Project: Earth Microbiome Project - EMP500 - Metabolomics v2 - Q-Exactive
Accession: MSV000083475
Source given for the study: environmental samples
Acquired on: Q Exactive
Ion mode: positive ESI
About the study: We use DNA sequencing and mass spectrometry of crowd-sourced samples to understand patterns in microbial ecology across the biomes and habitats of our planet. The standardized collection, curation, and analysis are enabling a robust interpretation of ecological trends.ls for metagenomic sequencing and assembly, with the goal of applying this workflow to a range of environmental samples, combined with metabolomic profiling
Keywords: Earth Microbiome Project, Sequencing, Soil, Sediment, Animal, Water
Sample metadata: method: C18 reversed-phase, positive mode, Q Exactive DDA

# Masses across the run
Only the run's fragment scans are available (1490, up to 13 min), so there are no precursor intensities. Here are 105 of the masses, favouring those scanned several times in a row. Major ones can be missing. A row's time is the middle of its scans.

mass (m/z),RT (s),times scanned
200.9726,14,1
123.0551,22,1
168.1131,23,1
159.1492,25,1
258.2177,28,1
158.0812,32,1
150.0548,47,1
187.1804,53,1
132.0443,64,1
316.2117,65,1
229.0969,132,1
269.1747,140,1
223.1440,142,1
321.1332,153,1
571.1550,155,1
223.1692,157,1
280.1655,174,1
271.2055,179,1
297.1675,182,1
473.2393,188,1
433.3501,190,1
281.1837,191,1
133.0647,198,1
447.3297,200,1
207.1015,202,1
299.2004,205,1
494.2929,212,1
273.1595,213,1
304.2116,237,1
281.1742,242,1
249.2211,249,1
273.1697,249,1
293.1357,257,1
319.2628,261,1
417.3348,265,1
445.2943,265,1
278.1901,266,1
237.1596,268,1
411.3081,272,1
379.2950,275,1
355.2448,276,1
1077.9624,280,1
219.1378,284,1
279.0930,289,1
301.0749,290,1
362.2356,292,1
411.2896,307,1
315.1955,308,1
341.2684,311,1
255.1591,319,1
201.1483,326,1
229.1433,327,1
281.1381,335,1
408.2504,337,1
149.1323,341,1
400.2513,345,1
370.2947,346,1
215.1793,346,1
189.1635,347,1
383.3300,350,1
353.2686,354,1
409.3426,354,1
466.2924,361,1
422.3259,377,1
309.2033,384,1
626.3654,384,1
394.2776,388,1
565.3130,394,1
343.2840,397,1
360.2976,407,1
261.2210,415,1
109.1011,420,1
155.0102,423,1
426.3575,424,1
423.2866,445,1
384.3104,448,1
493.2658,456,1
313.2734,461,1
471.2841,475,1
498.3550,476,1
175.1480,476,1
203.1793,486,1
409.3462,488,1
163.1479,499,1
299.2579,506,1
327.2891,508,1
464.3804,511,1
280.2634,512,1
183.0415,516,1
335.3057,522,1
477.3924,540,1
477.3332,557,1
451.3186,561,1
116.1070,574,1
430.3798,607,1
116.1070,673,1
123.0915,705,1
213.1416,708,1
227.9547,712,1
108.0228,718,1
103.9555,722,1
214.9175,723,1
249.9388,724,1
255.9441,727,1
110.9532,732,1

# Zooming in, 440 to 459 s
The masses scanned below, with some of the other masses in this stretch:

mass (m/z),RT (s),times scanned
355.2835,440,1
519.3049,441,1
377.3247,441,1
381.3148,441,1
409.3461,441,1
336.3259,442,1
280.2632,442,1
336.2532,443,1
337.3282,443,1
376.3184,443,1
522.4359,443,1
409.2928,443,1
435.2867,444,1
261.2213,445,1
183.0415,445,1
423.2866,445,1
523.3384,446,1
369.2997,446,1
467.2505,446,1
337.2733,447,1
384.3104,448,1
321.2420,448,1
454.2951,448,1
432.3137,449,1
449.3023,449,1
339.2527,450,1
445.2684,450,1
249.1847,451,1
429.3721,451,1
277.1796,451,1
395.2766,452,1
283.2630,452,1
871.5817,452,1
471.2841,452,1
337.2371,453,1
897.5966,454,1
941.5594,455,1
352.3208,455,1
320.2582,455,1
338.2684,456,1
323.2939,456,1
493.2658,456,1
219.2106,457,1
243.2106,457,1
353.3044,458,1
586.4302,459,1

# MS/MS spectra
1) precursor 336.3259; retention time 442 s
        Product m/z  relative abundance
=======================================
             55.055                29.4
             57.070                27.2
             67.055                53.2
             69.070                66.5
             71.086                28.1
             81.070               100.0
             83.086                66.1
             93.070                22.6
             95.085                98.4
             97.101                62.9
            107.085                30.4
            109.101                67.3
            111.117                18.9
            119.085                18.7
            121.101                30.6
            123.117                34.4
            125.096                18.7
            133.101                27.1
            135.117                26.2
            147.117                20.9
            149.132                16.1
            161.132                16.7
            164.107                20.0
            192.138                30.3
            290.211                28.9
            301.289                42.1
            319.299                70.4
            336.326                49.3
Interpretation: A weak lead: FA 22:2 amide, C22H41NO, [M+H]+.
Peak formulas, by exact mass:
336.326 = C22H42NO+ (precursor)
319.299 = C22H39O+
301.289 = C22H37+
161.132 = C12H17+
149.132 = C11H17+
147.117 = C11H15+
135.117 = C10H15+
133.101 = C10H13+
125.096 = C8H13O+
123.117 = C9H15+
119.085 = C9H11+
111.117 = C8H15+
109.101 = C8H13+
107.085 = C8H11+
97.101 = C7H13+
95.085 = C7H11+
93.070 = C7H9+
83.086 = C6H11+
81.070 = C6H9+
71.086 = C5H11+
69.070 = C5H9+
67.055 = C5H7+
57.070 = C4H9+
55.055 = C4H7+

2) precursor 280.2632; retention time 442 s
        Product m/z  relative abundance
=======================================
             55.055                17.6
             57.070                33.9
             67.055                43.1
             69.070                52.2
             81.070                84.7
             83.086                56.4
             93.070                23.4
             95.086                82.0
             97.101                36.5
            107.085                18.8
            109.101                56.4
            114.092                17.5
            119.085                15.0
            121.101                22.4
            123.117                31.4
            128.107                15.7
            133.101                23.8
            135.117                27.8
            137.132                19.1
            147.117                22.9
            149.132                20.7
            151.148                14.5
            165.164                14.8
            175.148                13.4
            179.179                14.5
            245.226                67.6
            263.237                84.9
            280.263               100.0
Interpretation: Composition C18H34NO+; not identified further. Class: Fatty Acyls.
Peak formulas, by exact mass:
280.263 = C18H34NO+ (precursor)
263.237 = C18H31O+
245.226 = C18H29+
179.179 = C13H23+
165.164 = C12H21+
151.148 = C11H19+
149.132 = C11H17+
147.117 = C11H15+
137.132 = C10H17+
135.117 = C10H15+
133.101 = C10H13+
128.107 = C7H14NO+
123.117 = C9H15+
119.085 = C9H11+
114.092 = C6H12NO+
109.101 = C8H13+
107.085 = C8H11+
97.101 = C7H13+
95.086 = C7H11+
93.070 = C7H9+
83.086 = C6H11+
81.070 = C6H9+
69.070 = C5H9+
67.055 = C5H7+
57.070 = C4H9+
55.055 = C4H7+

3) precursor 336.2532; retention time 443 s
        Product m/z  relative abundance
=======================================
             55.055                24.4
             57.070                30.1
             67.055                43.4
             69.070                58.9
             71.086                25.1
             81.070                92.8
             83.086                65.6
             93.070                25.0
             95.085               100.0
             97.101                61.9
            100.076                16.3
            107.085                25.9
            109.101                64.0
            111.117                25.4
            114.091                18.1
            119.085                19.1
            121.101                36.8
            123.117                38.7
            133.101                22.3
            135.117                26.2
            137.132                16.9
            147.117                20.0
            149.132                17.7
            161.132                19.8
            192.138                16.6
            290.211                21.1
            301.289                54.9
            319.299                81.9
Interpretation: Composition C20H34NO3+; not identified further.
Peak formulas, by exact mass:
290.211 = C18H28NO2+
192.138 = C12H18NO+
161.132 = C12H17+
149.132 = C11H17+
147.117 = C11H15+
137.132 = C10H17+
135.117 = C10H15+
133.101 = C10H13+
123.117 = C9H15+
119.085 = C9H11+
114.091 = C6H12NO+
111.117 = C8H15+
109.101 = C8H13+
107.085 = C8H11+
100.076 = C5H10NO+
97.101 = C7H13+
95.085 = C7H11+
93.070 = C7H9+
83.086 = C6H11+
81.070 = C6H9+
71.086 = C5H11+
69.070 = C5H9+
67.055 = C5H7+
57.070 = C4H9+
55.055 = C4H7+

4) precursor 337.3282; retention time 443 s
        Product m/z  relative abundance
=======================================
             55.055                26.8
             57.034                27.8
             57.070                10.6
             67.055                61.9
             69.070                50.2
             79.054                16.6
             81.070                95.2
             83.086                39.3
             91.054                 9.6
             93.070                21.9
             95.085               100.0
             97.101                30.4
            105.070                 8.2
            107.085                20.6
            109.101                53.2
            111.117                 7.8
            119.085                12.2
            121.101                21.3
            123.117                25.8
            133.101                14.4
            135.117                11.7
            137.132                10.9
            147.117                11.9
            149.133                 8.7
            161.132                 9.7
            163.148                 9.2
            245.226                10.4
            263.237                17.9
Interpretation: Fragments with one fitting formula: 137.132 C10H17+, 135.117 C10H15+, 133.101 C10H13+, 123.117 C9H15+, 119.085 C9H11+, 111.117 C8H15+, 109.101 C8H13+, 107.085 C8H11+, 105.070 C8H9+, 97.101 C7H13+, 95.085 C7H11+, 93.070 C7H9+, 91.054 C7H7+, 83.086 C6H11+, 81.070 C6H9+, 79.054 C6H7+, 69.070 C5H9+, 67.055 C5H7+, 57.070 C4H9+, 57.034 C3H5O+.

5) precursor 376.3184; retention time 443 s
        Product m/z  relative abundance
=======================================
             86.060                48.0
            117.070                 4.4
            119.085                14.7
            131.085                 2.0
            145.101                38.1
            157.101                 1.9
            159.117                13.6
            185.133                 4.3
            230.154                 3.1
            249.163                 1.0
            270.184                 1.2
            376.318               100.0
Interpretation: Fragments with one fitting formula: 159.117 C12H15+, 145.101 C11H13+, 119.085 C9H11+, 117.070 C9H9+, 86.060 C4H8NO+.

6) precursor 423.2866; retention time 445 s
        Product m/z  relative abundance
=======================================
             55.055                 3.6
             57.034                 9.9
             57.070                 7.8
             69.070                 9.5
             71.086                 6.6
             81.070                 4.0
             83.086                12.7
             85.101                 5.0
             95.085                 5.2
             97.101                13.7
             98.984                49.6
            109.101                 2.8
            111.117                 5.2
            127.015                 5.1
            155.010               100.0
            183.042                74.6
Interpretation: Probably LPA O-18:1, C21H43O6P, as [M+H]+.
Peak formulas, by exact mass:
183.042 = C5H12O5P+
155.010 = C3H8O5P+
127.015 = C2H8O4P+
111.117 = C8H15+
98.984 = H4O4P+
97.101 = C7H13+
95.085 = C7H11+
85.101 = C6H13+
83.086 = C6H11+
81.070 = C6H9+
71.086 = C5H11+
69.070 = C5H9+
57.070 = C4H9+
57.034 = C3H5O+

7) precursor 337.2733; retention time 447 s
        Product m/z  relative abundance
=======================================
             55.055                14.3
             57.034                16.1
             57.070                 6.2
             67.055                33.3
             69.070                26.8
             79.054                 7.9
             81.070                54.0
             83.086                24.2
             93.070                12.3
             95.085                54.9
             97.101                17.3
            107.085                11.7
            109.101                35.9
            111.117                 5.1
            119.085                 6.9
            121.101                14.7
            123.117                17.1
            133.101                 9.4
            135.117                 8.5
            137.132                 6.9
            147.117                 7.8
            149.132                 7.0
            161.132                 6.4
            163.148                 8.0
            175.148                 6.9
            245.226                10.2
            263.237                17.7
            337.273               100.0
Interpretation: Composition C21H37O3+; not identified further.
Peak formulas, by exact mass:
337.273 = C21H37O3+ (precursor)
263.237 = C18H31O+
245.226 = C18H29+
175.148 = C13H19+
163.148 = C12H19+
161.132 = C12H17+
149.132 = C11H17+
147.117 = C11H15+
137.132 = C10H17+
135.117 = C10H15+
133.101 = C10H13+
123.117 = C9H15+
119.085 = C9H11+
111.117 = C8H15+
109.101 = C8H13+
107.085 = C8H11+
97.101 = C7H13+
95.085 = C7H11+
93.070 = C7H9+
83.086 = C6H11+
81.070 = C6H9+
79.054 = C6H7+
69.070 = C5H9+
67.055 = C5H7+
57.070 = C4H9+
57.034 = C3H5O+
55.055 = C4H7+

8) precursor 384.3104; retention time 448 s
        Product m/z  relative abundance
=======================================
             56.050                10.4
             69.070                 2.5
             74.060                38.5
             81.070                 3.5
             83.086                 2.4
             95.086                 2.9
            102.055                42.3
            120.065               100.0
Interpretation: Lipid FA 18:1 amide of threonine (C22H41NO4, [M+H]+), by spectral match. The isomer FA 18:1 amide of homoserine fits about as well. Class: N-acyl amide.
Peak formulas, by exact mass:
120.065 = C4H10NO3+
102.055 = C4H8NO2+
95.086 = C7H11+
83.086 = C6H11+
81.070 = C6H9+
74.060 = C3H8NO+
69.070 = C5H9+
56.050 = C3H6N+

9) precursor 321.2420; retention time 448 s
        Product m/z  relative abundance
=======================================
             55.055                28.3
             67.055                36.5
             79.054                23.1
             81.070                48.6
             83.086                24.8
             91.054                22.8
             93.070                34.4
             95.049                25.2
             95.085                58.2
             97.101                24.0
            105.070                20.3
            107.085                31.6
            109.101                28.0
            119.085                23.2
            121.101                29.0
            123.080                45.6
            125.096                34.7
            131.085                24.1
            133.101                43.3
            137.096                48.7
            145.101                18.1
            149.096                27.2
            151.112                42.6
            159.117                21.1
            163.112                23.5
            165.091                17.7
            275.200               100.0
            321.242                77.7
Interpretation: Composition C20H33O3+; not identified further. Possibly formed in the source.
Peak formulas, by exact mass:
321.242 = C20H33O3+ (precursor)
275.200 = C18H27O2+
165.091 = C10H13O2+
163.112 = C11H15O+
159.117 = C12H15+
151.112 = C10H15O+
149.096 = C10H13O+
145.101 = C11H13+
137.096 = C9H13O+
133.101 = C10H13+
131.085 = C10H11+
125.096 = C8H13O+
123.080 = C8H11O+
119.085 = C9H11+
109.101 = C8H13+
107.085 = C8H11+
105.070 = C8H9+
97.101 = C7H13+
95.085 = C7H11+
95.049 = C6H7O+
93.070 = C7H9+
91.054 = C7H7+
83.086 = C6H11+
81.070 = C6H9+
79.054 = C6H7+
67.055 = C5H7+
55.055 = C4H7+

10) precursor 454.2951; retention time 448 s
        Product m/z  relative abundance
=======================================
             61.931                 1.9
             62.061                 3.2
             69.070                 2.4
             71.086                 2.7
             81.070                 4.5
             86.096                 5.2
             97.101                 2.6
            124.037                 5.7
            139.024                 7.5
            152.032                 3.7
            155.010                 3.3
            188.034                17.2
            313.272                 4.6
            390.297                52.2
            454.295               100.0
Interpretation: Likely formula C23H45NO4S ([M+Na]+, ion C23H45NNaO4S+). Class: Carboxylic acids and derivatives. This ion alone may not settle the call.
Peak formulas, by exact mass:
454.295 = C23H45NNaO4S+ (precursor)
390.297 = C22H41NNaO3+
152.032 = C5H7NNaO3+
124.037 = C4H7NNaO2+
97.101 = C7H13+
86.096 = C5H12N+
81.070 = C6H9+
71.086 = C5H11+
69.070 = C5H9+
62.061 = C2H8NO+

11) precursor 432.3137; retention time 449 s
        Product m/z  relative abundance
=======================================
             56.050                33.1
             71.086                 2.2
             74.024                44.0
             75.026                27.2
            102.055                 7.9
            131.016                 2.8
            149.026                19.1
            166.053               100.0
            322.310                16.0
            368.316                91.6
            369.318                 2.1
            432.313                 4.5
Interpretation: Appears at about the same time as scan 10, and together they fit one molecule, C23H45NO4S, as [M+Na]+ there and [M+H]+ here. That would make the ion C23H46NO4S+.
Peak formulas, by exact mass:
432.313 = C23H46NO4S+ (precursor)
368.316 = C22H42NO3+
322.310 = C21H40NO+
166.053 = C5H12NO3S+
149.026 = C5H9O3S+
102.055 = C4H8NO2+
75.026 = C3H7S+
74.024 = C2H4NO2+
56.050 = C3H6N+
Ranked candidates for C23H45NO4S [M+H]+:
4-methylsulfinyl-2-(octadecanoylamino)butanoic acid, CCCCCCCCCCCCCCCCCC(=O)NC(CCS(C)=O)C(=O)O (in silico) (17%)
other (83%)

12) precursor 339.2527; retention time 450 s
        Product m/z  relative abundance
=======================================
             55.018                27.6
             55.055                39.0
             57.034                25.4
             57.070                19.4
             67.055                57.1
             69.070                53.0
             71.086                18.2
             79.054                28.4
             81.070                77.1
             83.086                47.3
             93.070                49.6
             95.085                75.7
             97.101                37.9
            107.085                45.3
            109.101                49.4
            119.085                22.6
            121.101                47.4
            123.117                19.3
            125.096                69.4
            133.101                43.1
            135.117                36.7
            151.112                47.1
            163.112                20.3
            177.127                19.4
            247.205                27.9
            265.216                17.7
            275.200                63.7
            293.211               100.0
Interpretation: Likely formula C20H34O4 ([M+H]+, ion C20H35O4+).
Peak formulas, by exact mass:
293.211 = C18H29O3+
275.200 = C18H27O2+
265.216 = C17H29O2+
247.205 = C17H27O+
177.127 = C12H17O+
163.112 = C11H15O+
151.112 = C10H15O+
135.117 = C10H15+
133.101 = C10H13+
125.096 = C8H13O+
123.117 = C9H15+
119.085 = C9H11+
109.101 = C8H13+
107.085 = C8H11+
97.101 = C7H13+
95.085 = C7H11+
93.070 = C7H9+
83.086 = C6H11+
81.070 = C6H9+
79.054 = C6H7+
71.086 = C5H11+
69.070 = C5H9+
67.055 = C5H7+
57.070 = C4H9+
57.034 = C3H5O+
55.055 = C4H7+
55.018 = C3H3O+

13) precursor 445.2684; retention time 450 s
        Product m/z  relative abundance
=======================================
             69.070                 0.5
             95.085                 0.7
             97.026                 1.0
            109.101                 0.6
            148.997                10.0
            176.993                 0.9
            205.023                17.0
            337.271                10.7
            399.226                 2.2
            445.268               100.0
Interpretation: Comes out with scan 6, and the two masses fit one molecule, C21H43O6P, as [M+H]+ there and [M+Na]+ here. That would make the ion C21H43NaO6P+.
Peak formulas, by exact mass:
445.268 = C21H43NaO6P+ (precursor)
399.226 = C19H37NaO5P+
337.271 = C19H38NaO3+
205.023 = C5H11NaO5P+
176.993 = C3H7NaO5P+
148.997 = C2H7NaO4P+
97.026 = C3H6NaO2+
95.085 = C7H11+
Ranked candidates for C21H43O6P [M+Na]+:
CCCCCCCCCCCCCCCC1OCC(COP(=O)(O)OCC)O1 (in silico) (11%)
CCCCCCCCCCCCCCCC1OCC(COP(=O)(OC)OC)O1 (9%)
CCCCCCCCCCCCCCC=COCC(O)COP(=O)(O)OCC (in silico) (4%)
other (76%)

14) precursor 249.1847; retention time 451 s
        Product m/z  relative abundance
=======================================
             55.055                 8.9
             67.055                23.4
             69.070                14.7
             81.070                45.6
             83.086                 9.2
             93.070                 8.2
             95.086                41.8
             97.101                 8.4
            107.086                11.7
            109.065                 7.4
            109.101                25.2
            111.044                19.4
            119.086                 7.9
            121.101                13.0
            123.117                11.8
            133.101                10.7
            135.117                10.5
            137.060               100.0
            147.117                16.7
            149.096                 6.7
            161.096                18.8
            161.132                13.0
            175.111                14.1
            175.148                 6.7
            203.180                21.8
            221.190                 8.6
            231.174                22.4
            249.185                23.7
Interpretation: Composition C16H25O2+; not identified further.
Peak formulas, by exact mass:
249.185 = C16H25O2+ (precursor)
231.174 = C16H23O+
221.190 = C15H25O+
203.180 = C15H23+
175.148 = C13H19+
175.111 = C12H15O+
161.132 = C12H17+
161.096 = C11H13O+
149.096 = C10H13O+
147.117 = C11H15+
137.060 = C8H9O2+
135.117 = C10H15+
133.101 = C10H13+
123.117 = C9H15+
119.086 = C9H11+
111.044 = C6H7O2+
109.101 = C8H13+
109.065 = C7H9O+
107.086 = C8H11+
97.101 = C7H13+
95.086 = C7H11+
93.070 = C7H9+
83.086 = C6H11+
81.070 = C6H9+
69.070 = C5H9+
67.055 = C5H7+
55.055 = C4H7+

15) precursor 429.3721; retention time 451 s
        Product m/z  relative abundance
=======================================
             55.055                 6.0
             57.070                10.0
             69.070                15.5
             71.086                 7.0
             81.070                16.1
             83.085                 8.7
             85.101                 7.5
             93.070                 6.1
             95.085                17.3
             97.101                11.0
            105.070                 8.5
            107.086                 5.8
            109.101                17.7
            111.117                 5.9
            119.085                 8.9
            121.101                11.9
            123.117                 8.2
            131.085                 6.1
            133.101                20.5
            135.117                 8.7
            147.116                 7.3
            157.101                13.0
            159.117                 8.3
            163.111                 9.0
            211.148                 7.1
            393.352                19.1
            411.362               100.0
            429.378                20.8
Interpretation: Likely formula C29H48O2 ([M+H]+, ion C29H49O2+). Class: Steroids and steroid derivatives.
Peak formulas, by exact mass:
411.362 = C29H47O+
393.352 = C29H45+
211.148 = C16H19+
163.111 = C11H15O+
159.117 = C12H15+
157.101 = C12H13+
147.116 = C11H15+
135.117 = C10H15+
133.101 = C10H13+
131.085 = C10H11+
123.117 = C9H15+
119.085 = C9H11+
111.117 = C8H15+
109.101 = C8H13+
107.086 = C8H11+
105.070 = C8H9+
97.101 = C7H13+
95.085 = C7H11+
93.070 = C7H9+
85.101 = C6H13+
83.085 = C6H11+
81.070 = C6H9+
71.086 = C5H11+
69.070 = C5H9+
57.070 = C4H9+
55.055 = C4H7+
Ranked candidates for C29H48O2 [M+H]+:
6alpha-hydroxystigmast-4-en-3-one, CCC(CCC(C)C1CCC2C3CC(O)C4=CC(=O)CCC4(C)C3CCC12C)C(C)C (9%)
CCC(CCC(C)C1CCC2C3C(=O)C=C4CC(O)CCC4(C)C3CCC12C)C(C)C (8%)
other (83%)

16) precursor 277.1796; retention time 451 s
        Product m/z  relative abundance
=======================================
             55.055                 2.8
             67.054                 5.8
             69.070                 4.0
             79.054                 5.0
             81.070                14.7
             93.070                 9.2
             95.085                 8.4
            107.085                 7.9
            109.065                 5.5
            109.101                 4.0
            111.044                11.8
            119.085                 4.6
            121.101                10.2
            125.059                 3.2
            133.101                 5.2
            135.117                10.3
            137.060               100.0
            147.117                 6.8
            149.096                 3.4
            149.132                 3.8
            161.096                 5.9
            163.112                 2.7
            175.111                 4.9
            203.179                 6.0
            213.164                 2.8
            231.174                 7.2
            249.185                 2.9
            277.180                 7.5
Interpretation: Composition C17H25O3+; not identified further.
Peak formulas, by exact mass:
277.180 = C17H25O3+ (precursor)
231.174 = C16H23O+
203.179 = C15H23+
175.111 = C12H15O+
161.096 = C11H13O+
147.117 = C11H15+
137.060 = C8H9O2+
135.117 = C10H15+
133.101 = C10H13+
119.085 = C9H11+
111.044 = C6H7O2+
109.101 = C8H13+
109.065 = C7H9O+
107.085 = C8H11+
95.085 = C7H11+
93.070 = C7H9+
81.070 = C6H9+
79.054 = C6H7+
67.054 = C5H7+

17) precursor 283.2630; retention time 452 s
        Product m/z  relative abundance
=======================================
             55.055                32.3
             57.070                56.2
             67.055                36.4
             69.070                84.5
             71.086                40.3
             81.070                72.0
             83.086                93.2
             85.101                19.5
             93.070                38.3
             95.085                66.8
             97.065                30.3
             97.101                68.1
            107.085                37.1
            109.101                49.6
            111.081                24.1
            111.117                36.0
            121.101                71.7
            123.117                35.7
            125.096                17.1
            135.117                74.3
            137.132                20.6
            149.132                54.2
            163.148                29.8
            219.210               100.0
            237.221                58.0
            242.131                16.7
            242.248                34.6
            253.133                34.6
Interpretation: Tentative: FA 18:1 (C18H34O2, [M+H]+). Class: fatty acid.
Peak formulas, by exact mass:
219.210 = C16H27+
149.132 = C11H17+
137.132 = C10H17+
135.117 = C10H15+
125.096 = C8H13O+
123.117 = C9H15+
111.117 = C8H15+
111.081 = C7H11O+
109.101 = C8H13+
107.085 = C8H11+
97.101 = C7H13+
97.065 = C6H9O+
95.085 = C7H11+
93.070 = C7H9+
85.101 = C6H13+
83.086 = C6H11+
81.070 = C6H9+
71.086 = C5H11+
69.070 = C5H9+
67.055 = C5H7+
57.070 = C4H9+
55.055 = C4H7+

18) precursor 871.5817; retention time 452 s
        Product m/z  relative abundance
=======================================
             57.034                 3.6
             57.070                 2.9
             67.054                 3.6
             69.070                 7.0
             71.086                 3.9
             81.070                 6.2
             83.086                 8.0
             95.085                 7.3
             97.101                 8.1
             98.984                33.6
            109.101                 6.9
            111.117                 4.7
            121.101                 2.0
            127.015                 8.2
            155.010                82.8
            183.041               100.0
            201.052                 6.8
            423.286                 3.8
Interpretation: Fragments with one fitting formula: 109.101 C8H13+, 97.101 C7H13+, 95.085 C7H11+, 83.086 C6H11+, 81.070 C6H9+, 69.070 C5H9+.

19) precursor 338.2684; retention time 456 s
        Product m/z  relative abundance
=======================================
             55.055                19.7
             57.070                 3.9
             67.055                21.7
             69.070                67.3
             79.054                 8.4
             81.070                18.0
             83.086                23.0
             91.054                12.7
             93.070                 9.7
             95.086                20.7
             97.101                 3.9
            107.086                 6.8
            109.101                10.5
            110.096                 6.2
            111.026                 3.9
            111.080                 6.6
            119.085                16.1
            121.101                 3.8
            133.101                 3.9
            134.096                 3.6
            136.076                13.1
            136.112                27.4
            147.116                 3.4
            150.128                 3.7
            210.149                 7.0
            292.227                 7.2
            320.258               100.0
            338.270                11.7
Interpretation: Composition C20H36NO3+; not identified further.
Peak formulas, by exact mass:
338.270 = C20H36NO3+ (precursor)
320.258 = C20H34NO2+
292.227 = C18H30NO2+
210.149 = C12H20NO2+
136.112 = C9H14N+
136.076 = C8H10NO+
119.085 = C9H11+
111.080 = C7H11O+
110.096 = C7H12N+
109.101 = C8H13+
107.086 = C8H11+
95.086 = C7H11+
93.070 = C7H9+
91.054 = C7H7+
83.086 = C6H11+
81.070 = C6H9+
79.054 = C6H7+
69.070 = C5H9+
67.055 = C5H7+
55.055 = C4H7+

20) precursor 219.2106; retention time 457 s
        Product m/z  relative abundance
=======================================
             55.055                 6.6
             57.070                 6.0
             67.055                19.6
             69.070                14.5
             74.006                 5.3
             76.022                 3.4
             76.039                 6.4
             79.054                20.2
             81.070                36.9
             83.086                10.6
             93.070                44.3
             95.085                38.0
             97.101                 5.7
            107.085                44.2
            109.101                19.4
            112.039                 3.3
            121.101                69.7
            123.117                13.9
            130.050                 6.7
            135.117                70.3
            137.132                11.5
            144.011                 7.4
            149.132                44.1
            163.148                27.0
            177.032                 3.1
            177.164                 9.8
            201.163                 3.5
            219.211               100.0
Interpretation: Composition C16H27+; not identified further.
Peak formulas, by exact mass:
219.211 = C16H27+ (precursor)
177.164 = C13H21+
163.148 = C12H19+
149.132 = C11H17+
137.132 = C10H17+
135.117 = C10H15+
123.117 = C9H15+
109.101 = C8H13+
107.085 = C8H11+
97.101 = C7H13+
95.085 = C7H11+
93.070 = C7H9+
83.086 = C6H11+
81.070 = C6H9+
79.054 = C6H7+
69.070 = C5H9+
67.055 = C5H7+
57.070 = C4H9+
55.055 = C4H7+

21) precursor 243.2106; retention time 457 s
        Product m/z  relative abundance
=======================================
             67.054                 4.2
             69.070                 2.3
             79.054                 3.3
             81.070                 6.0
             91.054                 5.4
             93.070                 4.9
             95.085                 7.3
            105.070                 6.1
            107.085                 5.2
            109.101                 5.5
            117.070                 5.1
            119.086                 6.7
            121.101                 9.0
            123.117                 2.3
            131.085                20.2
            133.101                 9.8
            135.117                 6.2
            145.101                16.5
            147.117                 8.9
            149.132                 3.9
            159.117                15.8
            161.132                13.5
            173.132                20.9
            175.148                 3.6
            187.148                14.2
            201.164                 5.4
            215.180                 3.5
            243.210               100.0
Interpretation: Composition C18H27+; not identified further.
Peak formulas, by exact mass:
243.210 = C18H27+ (precursor)
215.180 = C16H23+
201.164 = C15H21+
187.148 = C14H19+
175.148 = C13H19+
173.132 = C13H17+
161.132 = C12H17+
159.117 = C12H15+
149.132 = C11H17+
147.117 = C11H15+
145.101 = C11H13+
135.117 = C10H15+
133.101 = C10H13+
131.085 = C10H11+
123.117 = C9H15+
119.086 = C9H11+
117.070 = C9H9+
109.101 = C8H13+
107.085 = C8H11+
105.070 = C8H9+
95.085 = C7H11+
93.070 = C7H9+
91.054 = C7H7+
81.070 = C6H9+
79.054 = C6H7+
69.070 = C5H9+
67.054 = C5H7+

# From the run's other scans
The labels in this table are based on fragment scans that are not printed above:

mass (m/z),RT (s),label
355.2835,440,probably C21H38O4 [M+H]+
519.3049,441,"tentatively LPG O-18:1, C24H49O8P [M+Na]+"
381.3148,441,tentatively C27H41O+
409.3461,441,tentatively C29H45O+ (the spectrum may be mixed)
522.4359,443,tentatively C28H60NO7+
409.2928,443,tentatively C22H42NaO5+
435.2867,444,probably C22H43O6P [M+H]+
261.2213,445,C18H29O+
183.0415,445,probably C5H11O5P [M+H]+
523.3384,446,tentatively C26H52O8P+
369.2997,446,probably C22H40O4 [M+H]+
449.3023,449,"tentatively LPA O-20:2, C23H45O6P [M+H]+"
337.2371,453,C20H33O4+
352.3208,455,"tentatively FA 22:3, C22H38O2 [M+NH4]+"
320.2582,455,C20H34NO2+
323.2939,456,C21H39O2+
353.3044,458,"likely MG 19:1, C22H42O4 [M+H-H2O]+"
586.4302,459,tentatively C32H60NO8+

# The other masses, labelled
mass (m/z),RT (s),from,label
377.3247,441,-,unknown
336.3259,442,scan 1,"tentatively FA 22:2 amide, C22H41NO [M+H]+, usually a lab contaminant"
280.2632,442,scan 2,C18H34NO+
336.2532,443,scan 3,C20H34NO3+
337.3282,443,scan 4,unknown
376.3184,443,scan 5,unknown
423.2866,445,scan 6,"likely LPA O-18:1, C21H43O6P [M+H]+"
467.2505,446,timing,probably [M+2Na-H]+ of the molecule that gives 423.2866 (likely LPA O-18:1)
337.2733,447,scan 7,C21H37O3+
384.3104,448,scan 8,"putatively FA 18:1 amide of threonine or an isomer, C22H41NO4 [M+H]+"
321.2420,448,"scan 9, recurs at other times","C20H33O3+ (perhaps background, or a peak's tail)"
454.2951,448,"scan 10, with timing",probably [M+Na]+ of the molecule that gives 432.3137 (C23H45NO4S)
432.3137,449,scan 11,probably C23H45NO4S [M+H]+
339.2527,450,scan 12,probably C20H34O4 [M+H]+
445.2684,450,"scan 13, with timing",probably [M+Na]+ of the molecule that gives 423.2866 (likely LPA O-18:1)
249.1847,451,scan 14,C16H25O2+
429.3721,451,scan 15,probably C29H48O2 [M+H]+
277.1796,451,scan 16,C17H25O3+
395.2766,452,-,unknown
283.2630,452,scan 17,"tentatively FA 18:1 or an isomer, C18H34O2 [M+H]+"
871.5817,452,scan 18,unknown
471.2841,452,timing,probably [M+Na]+ of the molecule that gives 449.3023 (tentatively LPA O-20:2)
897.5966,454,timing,probably [2M+H]+ of the molecule that gives 449.3023 (tentatively LPA O-20:2)
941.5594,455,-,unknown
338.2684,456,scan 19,C20H36NO3+
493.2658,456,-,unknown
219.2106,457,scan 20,C16H27+
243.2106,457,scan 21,C18H27+

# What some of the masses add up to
- At 445 s, 3 masses probably come from one molecule, likely LPA O-18:1 (C21H43O6P): 423.2866 [M+H]+, 445.2684 [M+Na]+ and 467.2505 [M+2Na-H]+.
- At 449 s, 2 masses probably come from one molecule, C23H45NO4S: 432.3137 [M+H]+ and 454.2951 [M+Na]+.
- At 449 s, 3 masses probably come from one molecule, tentatively LPA O-20:2 (C23H45O6P): 449.3023 [M+H]+, 471.2841 [M+Na]+ and 897.5966 [2M+H]+.